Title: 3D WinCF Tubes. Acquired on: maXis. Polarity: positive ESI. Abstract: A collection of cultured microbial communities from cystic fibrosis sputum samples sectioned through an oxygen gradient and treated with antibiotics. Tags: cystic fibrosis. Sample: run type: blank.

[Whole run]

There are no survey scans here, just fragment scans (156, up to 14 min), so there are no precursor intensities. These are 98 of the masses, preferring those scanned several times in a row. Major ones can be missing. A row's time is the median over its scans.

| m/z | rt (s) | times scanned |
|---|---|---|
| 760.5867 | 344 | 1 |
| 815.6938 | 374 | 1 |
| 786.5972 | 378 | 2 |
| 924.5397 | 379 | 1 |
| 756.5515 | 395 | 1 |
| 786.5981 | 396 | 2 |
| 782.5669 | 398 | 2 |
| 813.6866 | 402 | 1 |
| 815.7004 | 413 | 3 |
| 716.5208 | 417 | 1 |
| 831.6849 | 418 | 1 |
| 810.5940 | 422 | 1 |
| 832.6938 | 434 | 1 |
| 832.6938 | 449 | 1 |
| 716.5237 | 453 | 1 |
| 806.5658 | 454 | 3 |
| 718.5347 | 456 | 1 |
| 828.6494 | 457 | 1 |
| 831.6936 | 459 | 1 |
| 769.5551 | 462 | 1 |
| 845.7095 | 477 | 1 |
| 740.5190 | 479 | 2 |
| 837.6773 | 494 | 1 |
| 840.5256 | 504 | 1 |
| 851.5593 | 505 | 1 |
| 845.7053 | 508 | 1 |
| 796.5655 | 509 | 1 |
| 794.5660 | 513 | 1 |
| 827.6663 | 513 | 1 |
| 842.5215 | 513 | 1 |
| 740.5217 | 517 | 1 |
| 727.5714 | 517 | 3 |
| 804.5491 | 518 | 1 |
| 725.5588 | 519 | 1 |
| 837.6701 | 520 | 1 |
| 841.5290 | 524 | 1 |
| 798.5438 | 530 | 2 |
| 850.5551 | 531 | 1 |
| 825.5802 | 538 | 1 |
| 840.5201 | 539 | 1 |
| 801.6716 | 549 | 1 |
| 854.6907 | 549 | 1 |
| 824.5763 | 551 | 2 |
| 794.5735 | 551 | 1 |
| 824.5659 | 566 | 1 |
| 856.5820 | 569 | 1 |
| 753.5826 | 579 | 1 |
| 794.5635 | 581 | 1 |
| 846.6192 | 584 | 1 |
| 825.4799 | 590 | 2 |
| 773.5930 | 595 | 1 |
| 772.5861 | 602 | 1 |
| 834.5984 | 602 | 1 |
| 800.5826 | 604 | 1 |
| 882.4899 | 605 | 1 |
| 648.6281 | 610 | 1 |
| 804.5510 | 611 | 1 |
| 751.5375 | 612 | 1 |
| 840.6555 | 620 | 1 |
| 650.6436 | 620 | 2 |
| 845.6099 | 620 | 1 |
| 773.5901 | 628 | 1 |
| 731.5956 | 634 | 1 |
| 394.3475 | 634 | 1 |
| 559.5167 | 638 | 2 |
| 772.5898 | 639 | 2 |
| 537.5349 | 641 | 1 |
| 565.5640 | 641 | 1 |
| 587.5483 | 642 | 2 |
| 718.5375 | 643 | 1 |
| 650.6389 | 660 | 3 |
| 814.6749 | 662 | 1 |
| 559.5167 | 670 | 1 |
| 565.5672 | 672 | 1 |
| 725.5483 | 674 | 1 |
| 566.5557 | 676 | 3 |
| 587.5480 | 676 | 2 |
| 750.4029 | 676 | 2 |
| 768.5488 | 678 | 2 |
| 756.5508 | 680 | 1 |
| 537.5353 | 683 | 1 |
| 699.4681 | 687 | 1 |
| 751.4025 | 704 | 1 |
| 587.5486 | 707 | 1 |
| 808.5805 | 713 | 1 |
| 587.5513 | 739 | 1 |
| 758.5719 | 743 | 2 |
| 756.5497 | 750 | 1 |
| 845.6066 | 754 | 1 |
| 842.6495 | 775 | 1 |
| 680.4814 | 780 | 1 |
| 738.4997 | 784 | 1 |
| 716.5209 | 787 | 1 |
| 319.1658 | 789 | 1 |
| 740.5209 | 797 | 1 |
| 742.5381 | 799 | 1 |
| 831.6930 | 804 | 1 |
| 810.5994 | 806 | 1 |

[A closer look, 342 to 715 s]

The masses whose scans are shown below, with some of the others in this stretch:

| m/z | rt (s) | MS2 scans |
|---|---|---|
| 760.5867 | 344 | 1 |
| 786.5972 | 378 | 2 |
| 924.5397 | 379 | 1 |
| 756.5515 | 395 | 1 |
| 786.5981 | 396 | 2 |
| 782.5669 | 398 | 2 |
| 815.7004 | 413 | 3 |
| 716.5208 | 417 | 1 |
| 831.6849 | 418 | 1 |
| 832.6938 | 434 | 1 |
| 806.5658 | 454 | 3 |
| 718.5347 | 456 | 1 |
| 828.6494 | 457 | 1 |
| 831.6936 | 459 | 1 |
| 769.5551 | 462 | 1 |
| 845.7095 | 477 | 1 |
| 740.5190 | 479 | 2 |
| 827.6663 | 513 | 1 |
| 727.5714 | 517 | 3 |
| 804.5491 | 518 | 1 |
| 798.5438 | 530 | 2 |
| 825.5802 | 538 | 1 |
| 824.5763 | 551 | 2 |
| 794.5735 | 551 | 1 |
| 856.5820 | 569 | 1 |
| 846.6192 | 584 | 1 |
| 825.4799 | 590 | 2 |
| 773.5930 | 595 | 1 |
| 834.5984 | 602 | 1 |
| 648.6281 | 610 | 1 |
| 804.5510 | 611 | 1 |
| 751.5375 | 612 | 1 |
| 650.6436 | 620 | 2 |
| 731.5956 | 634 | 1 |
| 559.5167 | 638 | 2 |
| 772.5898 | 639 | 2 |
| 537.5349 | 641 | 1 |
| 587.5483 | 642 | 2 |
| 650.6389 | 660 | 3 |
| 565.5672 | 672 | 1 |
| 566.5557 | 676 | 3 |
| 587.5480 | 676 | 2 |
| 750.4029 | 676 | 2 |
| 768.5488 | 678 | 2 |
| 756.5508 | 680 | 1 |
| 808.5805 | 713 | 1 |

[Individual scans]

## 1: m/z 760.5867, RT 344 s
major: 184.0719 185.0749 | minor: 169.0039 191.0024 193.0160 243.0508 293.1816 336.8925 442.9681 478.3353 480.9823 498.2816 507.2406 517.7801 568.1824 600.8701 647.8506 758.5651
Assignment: [M+H]+ of PC 34:1, C42H82NO8P (rule-based lipid annotation).
Annotated peaks:
169.0039 = C7H6O3P+

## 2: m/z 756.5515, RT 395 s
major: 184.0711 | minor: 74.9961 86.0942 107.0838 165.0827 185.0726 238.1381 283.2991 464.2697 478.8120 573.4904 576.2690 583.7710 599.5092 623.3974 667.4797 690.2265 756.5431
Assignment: Ion C42H79NO8P+, likely [M+H]+ of C42H78NO8P; structure open. Likely class: Glycerophospholipids.
Annotated peaks:
756.5431 = C42H79NO8P+ (precursor)
107.0838 = C8H11+

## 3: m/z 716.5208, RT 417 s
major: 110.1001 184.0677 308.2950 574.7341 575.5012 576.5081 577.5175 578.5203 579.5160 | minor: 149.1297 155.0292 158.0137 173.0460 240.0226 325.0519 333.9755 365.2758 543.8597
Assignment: Ion formula C39H75NO8P+; adduct and structure open.

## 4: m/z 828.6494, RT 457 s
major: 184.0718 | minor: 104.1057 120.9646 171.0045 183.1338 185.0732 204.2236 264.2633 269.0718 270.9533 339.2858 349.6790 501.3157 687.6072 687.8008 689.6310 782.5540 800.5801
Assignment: Ion C47H91NO8P+, likely [M+H]+ of C47H90NO8P; structure open.
Annotated peaks:
339.2858 = C21H39O3+
171.0045 = C3H8O6P+
104.1057 = C5H14NO+

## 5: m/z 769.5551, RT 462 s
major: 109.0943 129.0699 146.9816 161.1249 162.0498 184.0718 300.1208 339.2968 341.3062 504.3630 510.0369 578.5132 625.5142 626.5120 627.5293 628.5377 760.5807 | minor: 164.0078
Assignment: Ion formula probably C43H79NO8P+. The selected precursor is its M+1 isotope peak.

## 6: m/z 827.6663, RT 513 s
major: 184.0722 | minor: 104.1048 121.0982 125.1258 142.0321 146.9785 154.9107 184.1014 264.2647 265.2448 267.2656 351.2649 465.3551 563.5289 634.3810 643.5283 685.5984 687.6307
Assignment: Ion formula probably C47H92N2O7P+.
Annotated peaks:
267.2656 = C18H35O+

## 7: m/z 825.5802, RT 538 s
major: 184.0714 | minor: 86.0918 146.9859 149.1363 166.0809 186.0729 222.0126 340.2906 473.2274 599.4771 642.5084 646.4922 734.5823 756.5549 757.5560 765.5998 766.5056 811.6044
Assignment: Ion formula probably C45H82N2O9P+.
Annotated peaks:
766.5056 = C42H73NO9P+ loss of C3H9N
756.5549 = C42H79NO8P+ loss of C3H3NO
734.5823 = C44H81NO5P+ loss of CHNO4
473.2274 = C23H38O8P+

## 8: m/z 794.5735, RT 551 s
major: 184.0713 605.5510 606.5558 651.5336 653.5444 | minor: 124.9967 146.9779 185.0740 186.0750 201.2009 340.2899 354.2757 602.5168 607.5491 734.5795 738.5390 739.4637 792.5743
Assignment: Ion formula probably C45H81NO8P+.
Annotated peaks:
738.5390 = C42H77NO7P+ loss of C3H4O
605.5510 = C39H73O4+

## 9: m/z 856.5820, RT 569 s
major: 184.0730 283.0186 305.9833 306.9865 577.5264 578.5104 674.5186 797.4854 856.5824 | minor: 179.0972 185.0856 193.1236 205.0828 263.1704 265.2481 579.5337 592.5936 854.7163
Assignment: Ion C50H83NO8P+, likely [M+H-H2O]+ of C50H84NO9P; structure open.
Annotated peaks:
856.5824 = C50H83NO8P+ (precursor)
579.5337 = C37H71O4+
578.5104 = C36H68NO4+
577.5264 = C34H74O4P+

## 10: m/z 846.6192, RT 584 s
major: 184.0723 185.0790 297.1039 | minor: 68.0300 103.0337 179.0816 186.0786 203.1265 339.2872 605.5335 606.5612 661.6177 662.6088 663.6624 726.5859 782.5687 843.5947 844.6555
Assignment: A weak lead: PS 40:1, C46H88NO10P, [M+H]+.
Annotated peaks:
663.6624 = C44H87O3+
662.6088 = C42H80NO4+
661.6177 = C40H86O4P+
606.5612 = C35H77NO4P+
605.5335 = C35H73O7+
339.2872 = C21H39O3+
203.1265 = C10H19O4+
185.0790 = C9H13O4+
179.0816 = C7H16O3P+

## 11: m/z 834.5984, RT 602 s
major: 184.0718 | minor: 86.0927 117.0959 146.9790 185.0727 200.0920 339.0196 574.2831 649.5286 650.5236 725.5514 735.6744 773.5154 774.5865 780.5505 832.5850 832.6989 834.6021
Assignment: Ion C48H85NO8P+, likely [M+H]+ of C48H84NO8P; structure open. Likely class: Glycerophospholipids.
Annotated peaks:
834.6021 = C48H85NO8P+ (precursor)
780.5505 = C44H79NO8P+ loss of C4H6
725.5514 = C42H78O7P+
200.0920 = C9H14NO4+

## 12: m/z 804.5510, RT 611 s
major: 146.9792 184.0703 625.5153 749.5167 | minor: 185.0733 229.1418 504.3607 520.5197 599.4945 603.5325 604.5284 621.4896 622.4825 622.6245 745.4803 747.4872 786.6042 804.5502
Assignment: Ion formula probably C46H79NO8P+.

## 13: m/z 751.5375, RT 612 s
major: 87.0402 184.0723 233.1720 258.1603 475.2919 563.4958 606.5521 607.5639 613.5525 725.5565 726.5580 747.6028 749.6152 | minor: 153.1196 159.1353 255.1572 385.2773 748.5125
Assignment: A weak lead: SM 37:6;O3, C42H75N2O7P, [M+H]+.
Annotated peaks:
255.1572 = C14H23O4+
233.1720 = C12H25O4+

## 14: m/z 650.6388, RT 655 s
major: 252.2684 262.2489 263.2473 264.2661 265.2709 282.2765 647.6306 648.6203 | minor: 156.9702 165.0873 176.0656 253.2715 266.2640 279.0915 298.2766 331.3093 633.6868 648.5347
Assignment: Ion formula probably C42H84NO3+. A better scan would help confirm this.

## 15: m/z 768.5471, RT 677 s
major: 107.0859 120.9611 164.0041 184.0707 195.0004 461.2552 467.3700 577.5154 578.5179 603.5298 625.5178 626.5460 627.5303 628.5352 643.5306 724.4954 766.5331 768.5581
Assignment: Ion formula probably C43H79NO8P+. A better scan would help confirm this.
Annotated peaks:
768.5581 = C43H79NO8P+ (precursor)
643.5306 = C41H71O5+
628.5352 = C37H75NO4P+
627.5303 = C41H71O4+
626.5460 = C41H72NO3+
603.5298 = C39H71O4+
577.5154 = C37H69O4+
467.3700 = C28H51O5+
107.0859 = C8H11+

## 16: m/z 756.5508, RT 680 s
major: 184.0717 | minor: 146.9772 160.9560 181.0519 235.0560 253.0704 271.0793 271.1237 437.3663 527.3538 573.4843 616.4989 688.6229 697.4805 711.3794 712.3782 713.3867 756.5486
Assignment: Probably PC 34:3, C42H78NO8P, as [M+H]+.
Annotated peaks:
756.5486 = C42H79NO8P+ (precursor)
573.4843 = C37H65O4+
235.0560 = C5H16O8P+

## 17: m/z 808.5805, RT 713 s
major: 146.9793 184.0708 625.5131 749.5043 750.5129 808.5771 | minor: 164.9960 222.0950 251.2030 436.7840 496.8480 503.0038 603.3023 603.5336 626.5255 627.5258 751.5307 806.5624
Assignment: Ion formula probably C46H83NO8P+. Likely class: Glycerophospholipids.
Annotated peaks:
808.5771 = C46H83NO8P+ (precursor)
751.5307 = C43H76O8P+ loss of C3H7N
749.5043 = C43H74O8P+ loss of C3H9N
603.5336 = C39H71O4+

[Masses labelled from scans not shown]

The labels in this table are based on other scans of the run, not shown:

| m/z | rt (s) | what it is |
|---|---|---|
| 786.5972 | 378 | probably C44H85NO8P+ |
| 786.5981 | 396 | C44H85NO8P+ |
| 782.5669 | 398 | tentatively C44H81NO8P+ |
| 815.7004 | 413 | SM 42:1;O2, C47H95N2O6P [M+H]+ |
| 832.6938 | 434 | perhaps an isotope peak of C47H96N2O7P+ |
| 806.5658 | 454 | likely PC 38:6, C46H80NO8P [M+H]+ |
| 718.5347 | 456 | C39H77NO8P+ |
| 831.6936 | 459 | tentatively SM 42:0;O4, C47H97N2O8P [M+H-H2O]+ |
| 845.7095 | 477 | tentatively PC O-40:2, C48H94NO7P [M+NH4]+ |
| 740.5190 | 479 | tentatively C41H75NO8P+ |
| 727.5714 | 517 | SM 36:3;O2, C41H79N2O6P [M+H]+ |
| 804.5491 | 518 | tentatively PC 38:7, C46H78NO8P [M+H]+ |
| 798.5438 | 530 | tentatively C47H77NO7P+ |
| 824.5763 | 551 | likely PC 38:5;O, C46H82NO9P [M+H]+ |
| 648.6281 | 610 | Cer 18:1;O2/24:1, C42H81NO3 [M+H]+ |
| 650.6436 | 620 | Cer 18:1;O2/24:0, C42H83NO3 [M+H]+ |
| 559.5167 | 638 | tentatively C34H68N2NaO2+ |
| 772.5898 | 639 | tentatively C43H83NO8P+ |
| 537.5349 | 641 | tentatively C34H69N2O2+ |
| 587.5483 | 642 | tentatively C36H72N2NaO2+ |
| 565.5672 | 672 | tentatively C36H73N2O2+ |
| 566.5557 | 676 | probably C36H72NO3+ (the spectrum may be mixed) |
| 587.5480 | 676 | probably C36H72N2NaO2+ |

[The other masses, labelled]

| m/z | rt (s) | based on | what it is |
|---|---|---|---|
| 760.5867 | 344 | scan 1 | PC 34:1, C42H82NO8P [M+H]+ |
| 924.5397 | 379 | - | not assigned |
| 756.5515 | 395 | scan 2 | probably C42H78NO8P [M+H]+ |
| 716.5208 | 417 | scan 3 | probably C39H75NO8P+ |
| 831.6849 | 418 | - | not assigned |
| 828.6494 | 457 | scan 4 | probably C47H90NO8P [M+H]+ |
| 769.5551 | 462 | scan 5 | perhaps an isotope peak of C43H79NO8P+ |
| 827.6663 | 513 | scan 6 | tentatively C47H92N2O7P+ |
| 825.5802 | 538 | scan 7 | tentatively C45H82N2O9P+ |
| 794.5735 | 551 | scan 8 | tentatively C45H81NO8P+ |
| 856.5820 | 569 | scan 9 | probably C50H84NO9P [M+H-H2O]+ |
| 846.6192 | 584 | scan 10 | tentatively PS 40:1, C46H88NO10P [M+H]+ |
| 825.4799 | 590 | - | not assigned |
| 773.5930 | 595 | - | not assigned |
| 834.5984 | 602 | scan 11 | probably C48H84NO8P [M+H]+ |
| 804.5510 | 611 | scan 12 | tentatively C46H79NO8P+ |
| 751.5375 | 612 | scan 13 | tentatively SM 37:6;O3, C42H75N2O7P [M+H]+ |
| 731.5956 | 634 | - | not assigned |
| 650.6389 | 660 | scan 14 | tentatively C42H84NO3+ |
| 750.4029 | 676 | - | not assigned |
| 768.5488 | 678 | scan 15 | tentatively C43H79NO8P+ |
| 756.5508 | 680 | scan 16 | likely PC 34:3, C42H78NO8P [M+H]+ |
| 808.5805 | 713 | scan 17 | tentatively C46H83NO8P+ |